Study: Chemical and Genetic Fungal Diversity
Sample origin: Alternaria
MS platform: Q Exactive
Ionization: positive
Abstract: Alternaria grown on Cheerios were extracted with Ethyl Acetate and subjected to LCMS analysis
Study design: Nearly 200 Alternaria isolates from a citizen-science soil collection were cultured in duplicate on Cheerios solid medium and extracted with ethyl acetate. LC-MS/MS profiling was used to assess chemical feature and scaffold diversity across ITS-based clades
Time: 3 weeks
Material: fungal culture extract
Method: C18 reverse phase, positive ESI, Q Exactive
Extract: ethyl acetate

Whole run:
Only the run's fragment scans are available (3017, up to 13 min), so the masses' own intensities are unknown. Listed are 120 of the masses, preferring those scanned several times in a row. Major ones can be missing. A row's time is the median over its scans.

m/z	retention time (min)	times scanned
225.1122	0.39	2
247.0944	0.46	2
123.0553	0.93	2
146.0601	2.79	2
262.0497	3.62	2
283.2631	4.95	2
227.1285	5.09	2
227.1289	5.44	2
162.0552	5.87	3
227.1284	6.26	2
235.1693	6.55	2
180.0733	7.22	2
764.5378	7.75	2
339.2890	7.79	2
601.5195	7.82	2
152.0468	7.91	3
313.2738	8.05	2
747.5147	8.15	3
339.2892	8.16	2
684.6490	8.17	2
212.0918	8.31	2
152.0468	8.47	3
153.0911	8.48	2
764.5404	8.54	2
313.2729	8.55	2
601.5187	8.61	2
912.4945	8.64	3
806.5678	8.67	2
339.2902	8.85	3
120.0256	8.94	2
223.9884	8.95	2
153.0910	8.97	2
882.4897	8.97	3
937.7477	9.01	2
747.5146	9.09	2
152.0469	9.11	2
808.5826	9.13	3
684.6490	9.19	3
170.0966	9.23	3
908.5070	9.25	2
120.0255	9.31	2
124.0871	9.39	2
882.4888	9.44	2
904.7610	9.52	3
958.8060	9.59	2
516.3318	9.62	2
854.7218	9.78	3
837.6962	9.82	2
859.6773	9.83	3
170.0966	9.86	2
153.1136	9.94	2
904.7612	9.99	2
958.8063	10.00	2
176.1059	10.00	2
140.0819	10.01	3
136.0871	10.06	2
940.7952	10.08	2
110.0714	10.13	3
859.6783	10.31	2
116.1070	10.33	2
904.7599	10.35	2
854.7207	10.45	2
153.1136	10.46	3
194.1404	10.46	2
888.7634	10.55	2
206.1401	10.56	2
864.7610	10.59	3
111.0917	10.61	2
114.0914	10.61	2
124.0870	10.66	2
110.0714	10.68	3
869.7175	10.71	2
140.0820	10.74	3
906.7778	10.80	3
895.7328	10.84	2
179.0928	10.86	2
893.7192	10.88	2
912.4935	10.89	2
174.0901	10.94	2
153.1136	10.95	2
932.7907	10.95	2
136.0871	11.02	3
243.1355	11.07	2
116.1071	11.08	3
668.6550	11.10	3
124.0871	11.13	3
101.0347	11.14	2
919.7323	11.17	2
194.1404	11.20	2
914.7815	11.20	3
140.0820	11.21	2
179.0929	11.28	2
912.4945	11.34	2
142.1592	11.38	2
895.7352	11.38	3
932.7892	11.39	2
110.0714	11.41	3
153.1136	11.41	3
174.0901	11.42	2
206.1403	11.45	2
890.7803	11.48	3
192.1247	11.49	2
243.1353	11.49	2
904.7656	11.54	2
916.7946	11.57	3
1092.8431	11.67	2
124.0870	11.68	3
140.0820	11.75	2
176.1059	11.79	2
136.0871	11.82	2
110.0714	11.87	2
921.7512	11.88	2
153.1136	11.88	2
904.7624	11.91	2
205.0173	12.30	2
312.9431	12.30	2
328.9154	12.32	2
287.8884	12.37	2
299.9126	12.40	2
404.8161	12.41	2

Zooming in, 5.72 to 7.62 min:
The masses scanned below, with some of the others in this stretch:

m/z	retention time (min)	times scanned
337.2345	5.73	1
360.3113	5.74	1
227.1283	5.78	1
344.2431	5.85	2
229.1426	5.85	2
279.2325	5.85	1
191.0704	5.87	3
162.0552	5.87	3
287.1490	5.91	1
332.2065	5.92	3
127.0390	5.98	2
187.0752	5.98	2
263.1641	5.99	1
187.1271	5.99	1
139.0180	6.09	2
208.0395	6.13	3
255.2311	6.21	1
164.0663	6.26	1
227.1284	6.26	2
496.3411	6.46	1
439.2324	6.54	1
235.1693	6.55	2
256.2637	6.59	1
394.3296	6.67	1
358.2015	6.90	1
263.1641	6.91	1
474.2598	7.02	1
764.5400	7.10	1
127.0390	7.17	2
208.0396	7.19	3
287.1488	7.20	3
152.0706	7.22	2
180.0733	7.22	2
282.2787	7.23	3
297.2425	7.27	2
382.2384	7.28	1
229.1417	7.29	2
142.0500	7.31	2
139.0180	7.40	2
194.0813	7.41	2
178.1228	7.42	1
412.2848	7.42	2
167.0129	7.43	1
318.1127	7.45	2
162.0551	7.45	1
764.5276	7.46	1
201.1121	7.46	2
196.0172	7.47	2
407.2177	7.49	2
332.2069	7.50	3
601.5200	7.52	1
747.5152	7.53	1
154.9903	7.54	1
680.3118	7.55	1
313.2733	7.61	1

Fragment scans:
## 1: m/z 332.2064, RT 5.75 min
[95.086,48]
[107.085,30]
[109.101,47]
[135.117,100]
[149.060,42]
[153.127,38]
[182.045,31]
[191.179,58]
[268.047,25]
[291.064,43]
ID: Tentative composition C16H30NO6+. Estimated probability 0.50.
Assigned peaks:
95.086 C7H11+
107.085 C8H11+
109.101 C8H13+
135.117 C10H15+
149.060 C9H9O2+
153.127 C10H17O+
182.045 C8H8NO4+
191.179 C14H23+

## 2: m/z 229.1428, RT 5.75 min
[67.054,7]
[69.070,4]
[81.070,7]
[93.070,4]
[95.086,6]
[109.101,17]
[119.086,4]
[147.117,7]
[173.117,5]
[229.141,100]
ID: Low-mass fragments fit 173.117 C9H17O3+, 109.101 C8H13+, 95.086 C7H11+, 93.070 C7H9+, 81.070 C6H9+, 69.070 C5H9+, 67.054 C5H7+. No formula scored well. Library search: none.

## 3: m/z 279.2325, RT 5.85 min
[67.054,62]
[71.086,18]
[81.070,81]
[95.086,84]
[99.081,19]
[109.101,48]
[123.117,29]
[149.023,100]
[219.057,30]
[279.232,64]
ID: The ion is C18H31O2+. Estimated probability 1.00.
Assigned peaks:
67.054 C5H7+
71.086 C5H11+
81.070 C6H9+
95.086 C7H11+
99.081 C6H11O+
109.101 C8H13+
123.117 C9H15+
279.232 precursor

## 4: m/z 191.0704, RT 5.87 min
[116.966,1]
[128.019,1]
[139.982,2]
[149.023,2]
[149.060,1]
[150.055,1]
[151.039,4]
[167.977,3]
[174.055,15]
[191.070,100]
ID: Tentative composition C11H11O3+. May be an in-source fragment.

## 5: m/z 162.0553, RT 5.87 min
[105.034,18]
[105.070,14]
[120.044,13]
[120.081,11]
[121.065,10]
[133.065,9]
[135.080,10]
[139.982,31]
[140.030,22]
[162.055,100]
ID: Tentative composition C9H8NO2+.

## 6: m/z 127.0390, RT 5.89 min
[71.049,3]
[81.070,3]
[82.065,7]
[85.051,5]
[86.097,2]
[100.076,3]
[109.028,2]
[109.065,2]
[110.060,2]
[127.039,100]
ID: Precursor loses H2O to 109.028. Low-mass fragments fit 109.028 C6H5O2+, 71.049 C4H7O+. No formula scored well. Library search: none.

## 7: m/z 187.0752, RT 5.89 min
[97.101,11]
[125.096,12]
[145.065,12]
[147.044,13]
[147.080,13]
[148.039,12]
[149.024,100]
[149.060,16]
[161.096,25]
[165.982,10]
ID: The ion is C12H11O2+. This scan alone may not settle the call. Some main peaks are unassigned, so the spectrum may be mixed.

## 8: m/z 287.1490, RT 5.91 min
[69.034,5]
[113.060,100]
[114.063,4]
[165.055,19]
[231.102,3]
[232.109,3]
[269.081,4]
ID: Tentatively C=C(C)C(=O)OCCOCCOCCOC(=O)C(=C)C (C14H22O6, [M+H]+). Estimated probability 0.69. Class: Carboxylic acids and derivatives.
Candidates for C14H22O6 [M+H]+, with the chance of each:
C=C(C)C(=O)OCCOCCOCCOC(=O)C(=C)C (69%)
none of these (31%)
Assigned peaks:
69.034 C4H5O+
113.060 C6H9O2+

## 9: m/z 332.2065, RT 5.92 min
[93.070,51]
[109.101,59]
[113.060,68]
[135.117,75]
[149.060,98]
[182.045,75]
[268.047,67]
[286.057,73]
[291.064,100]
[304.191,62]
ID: Tentative composition C16H30NO6+. This spectrum alone may not be enough to confirm it. Estimated probability 0.61.
Assigned peaks:
93.070 C7H9+
109.101 C8H13+
113.060 C6H9O2+
135.117 C10H15+
149.060 C9H9O2+
182.045 C8H8NO4+

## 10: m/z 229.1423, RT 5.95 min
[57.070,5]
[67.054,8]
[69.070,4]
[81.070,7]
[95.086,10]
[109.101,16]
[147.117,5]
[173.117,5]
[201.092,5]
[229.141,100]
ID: Low-mass fragments fit 173.117 C9H17O3+, 109.101 C8H13+, 95.086 C7H11+, 81.070 C6H9+, 69.070 C5H9+, 67.054 C5H7+, 57.070 C4H9+. No formula scored well. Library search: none.

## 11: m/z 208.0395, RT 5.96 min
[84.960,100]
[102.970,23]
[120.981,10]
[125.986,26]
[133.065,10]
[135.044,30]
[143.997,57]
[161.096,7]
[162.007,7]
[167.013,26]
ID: Likely inorganic or metal-containing ion. This scan alone may not settle the call. Estimated probability 0.78.

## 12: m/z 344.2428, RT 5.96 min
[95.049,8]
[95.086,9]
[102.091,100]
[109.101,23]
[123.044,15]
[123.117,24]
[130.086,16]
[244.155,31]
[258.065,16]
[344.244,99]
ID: Tentative composition C18H34NO5+. Estimated probability 0.61.
Assigned peaks:
95.049 C6H7O+
95.086 C7H11+
102.091 C5H12NO+
109.101 C8H13+
123.044 C7H7O2+
123.117 C9H15+
130.086 C6H12NO2+
244.155 C12H22NO4+
344.244 precursor

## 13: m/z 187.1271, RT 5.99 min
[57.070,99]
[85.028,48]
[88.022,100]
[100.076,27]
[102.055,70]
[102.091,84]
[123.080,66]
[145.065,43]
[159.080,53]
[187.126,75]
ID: Low-mass fragments fit 57.070 C4H9+. No formula scored well. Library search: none.

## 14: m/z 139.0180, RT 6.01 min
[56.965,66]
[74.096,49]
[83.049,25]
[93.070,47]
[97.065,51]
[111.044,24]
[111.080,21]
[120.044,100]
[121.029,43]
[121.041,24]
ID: No formula scored well. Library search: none.

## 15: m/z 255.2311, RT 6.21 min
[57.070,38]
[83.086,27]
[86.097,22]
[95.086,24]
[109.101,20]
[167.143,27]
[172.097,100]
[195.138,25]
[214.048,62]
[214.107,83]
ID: Low-mass fragments fit 167.143 C11H19O+, 109.101 C8H13+, 95.086 C7H11+, 83.086 C6H11+, 57.070 C4H9+. No formula scored well. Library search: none.

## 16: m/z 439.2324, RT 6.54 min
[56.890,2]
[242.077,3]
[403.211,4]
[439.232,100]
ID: Likely formula C22H32N4O4 ([M+Na]+, ion C22H32N4NaO4+). Estimated probability 0.83. Class: Carboxylic acids and derivatives. This ion alone may not settle the call.
Assigned peaks:
242.077 C10H11N4NaO2+•
439.232 precursor

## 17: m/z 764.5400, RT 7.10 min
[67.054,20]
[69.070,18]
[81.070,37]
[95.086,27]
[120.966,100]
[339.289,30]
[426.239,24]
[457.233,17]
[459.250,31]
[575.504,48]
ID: Level 3: PG 34:2 | C40H75O10P | [M+NH4]+.
Assigned peaks:
67.054 C5H7+
69.070 C5H9+
81.070 C6H9+
95.086 C7H11+
339.289 C21H39O3+
575.504 C37H67O4+

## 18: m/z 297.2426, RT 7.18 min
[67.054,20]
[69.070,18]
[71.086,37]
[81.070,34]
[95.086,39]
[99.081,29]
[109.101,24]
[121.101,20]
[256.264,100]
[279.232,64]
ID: The ion is C18H33O3+. Estimated probability 1.00.
Assigned peaks:
67.054 C5H7+
69.070 C5H9+
71.086 C5H11+
81.070 C6H9+
95.086 C7H11+
99.081 C6H11O+
109.101 C8H13+
121.101 C9H13+
279.232 C18H31O2+

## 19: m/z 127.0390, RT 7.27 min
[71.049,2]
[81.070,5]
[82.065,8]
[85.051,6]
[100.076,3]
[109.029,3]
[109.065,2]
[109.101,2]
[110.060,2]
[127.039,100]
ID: Precursor loses H2O to 109.029. Low-mass fragments fit 109.029 C6H5O2+, 71.049 C4H7O+. No formula scored well. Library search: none.

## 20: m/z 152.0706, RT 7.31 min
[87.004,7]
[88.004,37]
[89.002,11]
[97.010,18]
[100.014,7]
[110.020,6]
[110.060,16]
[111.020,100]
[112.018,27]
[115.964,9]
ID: Tentative composition C8H10NO2+. Some main peaks are unassigned, so the spectrum may be mixed.

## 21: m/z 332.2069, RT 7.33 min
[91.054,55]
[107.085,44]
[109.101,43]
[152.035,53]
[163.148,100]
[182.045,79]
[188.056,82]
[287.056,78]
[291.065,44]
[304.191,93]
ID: Tentative composition C16H30NO6+. This spectrum alone may not be enough to confirm it. Estimated probability 0.72.
Assigned peaks:
91.054 C7H7+
107.085 C8H11+
109.101 C8H13+
152.035 C7H6NO3+
163.148 C12H19+
182.045 C8H8NO4+
188.056 C7H10NO5+

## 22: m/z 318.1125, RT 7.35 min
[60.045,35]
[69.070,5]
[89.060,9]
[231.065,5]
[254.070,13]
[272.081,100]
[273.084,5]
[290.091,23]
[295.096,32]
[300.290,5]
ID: Low-mass fragments fit 89.060 C4H9O2+, 60.045 C2H6NO+. No formula scored well. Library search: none.

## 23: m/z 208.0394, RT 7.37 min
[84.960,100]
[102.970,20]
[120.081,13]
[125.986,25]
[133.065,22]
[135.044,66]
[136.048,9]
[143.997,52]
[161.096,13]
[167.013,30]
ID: Likely calcium adduct ion: CaC7H10N3O2+. This scan alone may not settle the call. Estimated probability 0.79.

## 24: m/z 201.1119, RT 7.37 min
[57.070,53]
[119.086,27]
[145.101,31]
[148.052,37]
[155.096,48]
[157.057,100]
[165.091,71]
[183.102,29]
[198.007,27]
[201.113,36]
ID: Likely formula C10H16O4 ([M+H]+, ion C10H17O4+).

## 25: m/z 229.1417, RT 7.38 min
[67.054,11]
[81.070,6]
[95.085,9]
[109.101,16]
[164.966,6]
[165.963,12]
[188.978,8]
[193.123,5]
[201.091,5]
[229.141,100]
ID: Tentative composition C10H22NaO4+. This spectrum alone may not be enough to confirm it.

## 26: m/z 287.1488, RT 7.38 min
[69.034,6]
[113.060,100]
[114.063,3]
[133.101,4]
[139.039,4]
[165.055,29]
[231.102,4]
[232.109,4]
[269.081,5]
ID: Tentatively C=C(C)C(=O)OCCOCCOCCOC(=O)C(=C)C (C14H22O6, [M+H]+). Estimated probability 0.69. Class: Carboxylic acids and derivatives.
Candidates for C14H22O6 [M+H]+, with the chance of each:
C=C(C)C(=O)OCCOCCOCCOC(=O)C(=C)C (69%)
none of these (31%)
Assigned peaks:
69.034 C4H5O+
113.060 C6H9O2+

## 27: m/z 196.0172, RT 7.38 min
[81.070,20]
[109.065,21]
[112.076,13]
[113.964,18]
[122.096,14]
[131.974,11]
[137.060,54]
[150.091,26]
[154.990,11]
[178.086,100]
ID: No formula scored well. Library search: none.

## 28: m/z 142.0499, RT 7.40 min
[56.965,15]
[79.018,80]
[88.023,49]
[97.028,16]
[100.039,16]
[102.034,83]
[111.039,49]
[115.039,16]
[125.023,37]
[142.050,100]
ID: Tentative composition C6H8NO3+.

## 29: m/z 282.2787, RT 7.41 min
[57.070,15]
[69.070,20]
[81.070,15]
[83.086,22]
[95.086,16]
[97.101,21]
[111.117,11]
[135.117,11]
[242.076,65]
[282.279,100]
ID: The ion is C18H36NO+. Estimated probability 0.99. Class: Fatty Acyls.
Assigned peaks:
57.070 C4H9+
69.070 C5H9+
81.070 C6H9+
83.086 C6H11+
95.086 C7H11+
97.101 C7H13+
111.117 C8H15+
135.117 C10H15+
282.279 precursor

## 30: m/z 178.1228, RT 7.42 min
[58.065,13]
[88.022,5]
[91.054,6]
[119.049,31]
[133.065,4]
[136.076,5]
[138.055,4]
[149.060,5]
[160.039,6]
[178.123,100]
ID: Likely formula C11H15NO ([M+H]+, ion C11H16NO+). Estimated probability 0.83.
Assigned peaks:
58.065 C3H8N+
91.054 C7H7+
119.049 C8H7O+
133.065 C9H9O+
136.076 C8H10NO+
178.123 precursor

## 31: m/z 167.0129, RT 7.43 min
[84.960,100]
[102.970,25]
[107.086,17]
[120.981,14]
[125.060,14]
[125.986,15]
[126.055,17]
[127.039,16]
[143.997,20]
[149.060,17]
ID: Likely inorganic or metal-containing ion. This scan alone may not settle the call. Estimated probability 0.78.

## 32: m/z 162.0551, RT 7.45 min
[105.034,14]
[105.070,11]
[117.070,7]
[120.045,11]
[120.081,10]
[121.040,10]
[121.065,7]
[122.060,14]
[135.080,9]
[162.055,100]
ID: Likely formula C9H7NO2 ([M+H]+, ion C9H8NO2+).

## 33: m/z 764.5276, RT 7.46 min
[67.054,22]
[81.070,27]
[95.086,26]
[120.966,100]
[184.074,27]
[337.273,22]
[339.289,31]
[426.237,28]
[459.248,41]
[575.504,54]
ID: Low-mass fragments fit 95.086 C7H11+, 81.070 C6H9+, 67.054 C5H7+. No formula scored well. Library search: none.

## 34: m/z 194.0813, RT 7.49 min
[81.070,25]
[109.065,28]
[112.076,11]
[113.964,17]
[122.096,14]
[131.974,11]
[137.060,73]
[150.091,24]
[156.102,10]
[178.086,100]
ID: The ion is C10H12NO3+. Estimated probability 0.96.
Assigned peaks:
81.070 C6H9+
109.065 C7H9O+
112.076 C6H10NO+
122.096 C8H12N+
137.060 C8H9O2+
150.091 C9H12NO+

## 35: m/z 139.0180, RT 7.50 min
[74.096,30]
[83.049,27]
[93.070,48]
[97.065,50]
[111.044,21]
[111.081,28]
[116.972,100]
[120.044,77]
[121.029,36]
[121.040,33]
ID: No formula scored well. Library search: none.

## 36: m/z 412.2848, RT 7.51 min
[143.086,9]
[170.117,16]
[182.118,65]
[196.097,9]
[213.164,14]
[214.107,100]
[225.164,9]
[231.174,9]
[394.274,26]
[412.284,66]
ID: The ion is C26H38NO3+. Estimated probability 0.99. Class: Prenol lipids.
Assigned peaks:
143.086 C11H11+
170.117 C9H16NO2+
182.118 C10H16NO2+
196.097 C10H14NO3+
213.164 C16H21+
225.164 C17H21+
231.174 C16H23O+
394.274 C26H36NO2+
412.284 precursor

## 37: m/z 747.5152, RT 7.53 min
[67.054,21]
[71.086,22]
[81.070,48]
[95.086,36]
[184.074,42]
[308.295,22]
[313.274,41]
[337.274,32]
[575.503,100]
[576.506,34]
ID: Low-mass fragments fit 95.086 C7H11+, 81.070 C6H9+, 71.086 C5H11+, 67.054 C5H7+. Formula candidates: C42H71N2O9+ 0.45. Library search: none.

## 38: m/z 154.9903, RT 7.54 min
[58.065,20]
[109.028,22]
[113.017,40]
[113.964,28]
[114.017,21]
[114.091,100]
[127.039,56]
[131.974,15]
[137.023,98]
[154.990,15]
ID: Likely iron adduct ion: FeC4H7N2O+. This scan alone may not settle the call. Estimated probability 0.91.

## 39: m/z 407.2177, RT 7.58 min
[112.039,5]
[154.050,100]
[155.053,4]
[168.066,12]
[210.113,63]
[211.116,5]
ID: Low-mass fragments fit 168.066 C8H10NO3+, 154.050 C7H8NO3+. No formula scored well. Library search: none.

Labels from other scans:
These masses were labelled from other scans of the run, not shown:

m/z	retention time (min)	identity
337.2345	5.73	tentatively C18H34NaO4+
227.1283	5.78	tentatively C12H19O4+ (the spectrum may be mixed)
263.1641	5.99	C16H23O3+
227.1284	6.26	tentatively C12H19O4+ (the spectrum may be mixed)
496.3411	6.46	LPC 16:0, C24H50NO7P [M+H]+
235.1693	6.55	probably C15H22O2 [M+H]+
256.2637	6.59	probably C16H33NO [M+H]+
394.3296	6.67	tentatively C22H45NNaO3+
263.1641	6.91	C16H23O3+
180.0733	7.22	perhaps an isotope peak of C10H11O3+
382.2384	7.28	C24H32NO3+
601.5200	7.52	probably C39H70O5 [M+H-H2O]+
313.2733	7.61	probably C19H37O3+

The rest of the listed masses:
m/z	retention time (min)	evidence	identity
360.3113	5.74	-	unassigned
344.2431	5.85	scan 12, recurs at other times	tentatively C18H34NO5+ (perhaps background, or a peak's tail)
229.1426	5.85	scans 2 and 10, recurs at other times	unassigned (perhaps background, or a peak's tail)
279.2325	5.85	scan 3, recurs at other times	C18H31O2+ (perhaps background, or a peak's tail)
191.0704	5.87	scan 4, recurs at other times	tentatively C11H11O3+ (perhaps background, or a peak's tail)
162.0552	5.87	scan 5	tentatively C9H8NO2+
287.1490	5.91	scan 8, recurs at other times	tentatively C=C(C)C(=O)OCCOCCOCCOC(=O)C(=C)C, C14H22O6 [M+H]+, usually a lab contaminant (perhaps background, or a peak's tail)
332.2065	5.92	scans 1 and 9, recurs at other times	tentatively C16H30NO6+ (perhaps background, or a peak's tail)
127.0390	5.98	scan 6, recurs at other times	unassigned (perhaps background, or a peak's tail)
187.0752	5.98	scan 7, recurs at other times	probably C12H11O2+ (the spectrum may be mixed) (perhaps background, or a peak's tail)
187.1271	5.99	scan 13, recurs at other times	unassigned (perhaps background, or a peak's tail)
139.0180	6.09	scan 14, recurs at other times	unassigned (perhaps background, or a peak's tail)
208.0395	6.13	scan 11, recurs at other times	probably an inorganic or metal-containing ion (perhaps background, or a peak's tail)
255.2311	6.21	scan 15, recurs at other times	unassigned (perhaps background, or a peak's tail)
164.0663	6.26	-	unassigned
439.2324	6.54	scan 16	probably C22H32N4O4 [M+Na]+
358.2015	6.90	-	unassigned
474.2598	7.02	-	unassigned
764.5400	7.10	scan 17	PG 34:2 or its isomer BMP, C40H75O10P [M+NH4]+
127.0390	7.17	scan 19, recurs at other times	unassigned (perhaps background, or a peak's tail)
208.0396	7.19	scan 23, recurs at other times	probably a calcium adduct ion (perhaps background, or a peak's tail)
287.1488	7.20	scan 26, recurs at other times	tentatively C=C(C)C(=O)OCCOCCOCCOC(=O)C(=C)C, C14H22O6 [M+H]+, usually a lab contaminant (perhaps background, or a peak's tail)
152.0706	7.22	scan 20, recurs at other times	tentatively C8H10NO2+ (the spectrum may be mixed) (perhaps background, or a peak's tail)
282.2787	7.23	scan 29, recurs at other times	C18H36NO+ (perhaps background, or a peak's tail)
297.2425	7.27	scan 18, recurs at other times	C18H33O3+ (perhaps background, or a peak's tail)
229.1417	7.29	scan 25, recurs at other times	tentatively C10H22NaO4+ (perhaps background, or a peak's tail)
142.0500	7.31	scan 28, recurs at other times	tentatively C6H8NO3+ (perhaps background, or a peak's tail)
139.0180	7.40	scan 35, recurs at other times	unassigned (perhaps background, or a peak's tail)
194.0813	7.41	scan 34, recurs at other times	C10H12NO3+ (perhaps background, or a peak's tail)
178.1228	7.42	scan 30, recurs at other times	probably C11H15NO [M+H]+ (perhaps background, or a peak's tail)
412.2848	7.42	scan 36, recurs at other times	C26H38NO3+ (perhaps background, or a peak's tail)
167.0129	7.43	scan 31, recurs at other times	probably an inorganic or metal-containing ion (perhaps background, or a peak's tail)
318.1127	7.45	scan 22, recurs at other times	unassigned (perhaps background, or a peak's tail)
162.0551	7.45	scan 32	probably C9H7NO2 [M+H]+
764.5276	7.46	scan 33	unassigned
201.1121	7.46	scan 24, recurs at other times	probably C10H16O4 [M+H]+ (perhaps background, or a peak's tail)
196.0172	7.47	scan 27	unassigned
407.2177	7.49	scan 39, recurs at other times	unassigned (perhaps background, or a peak's tail)
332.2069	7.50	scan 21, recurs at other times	tentatively C16H30NO6+ (perhaps background, or a peak's tail)
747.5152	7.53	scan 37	unassigned
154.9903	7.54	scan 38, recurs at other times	probably an iron adduct ion (perhaps background, or a peak's tail)
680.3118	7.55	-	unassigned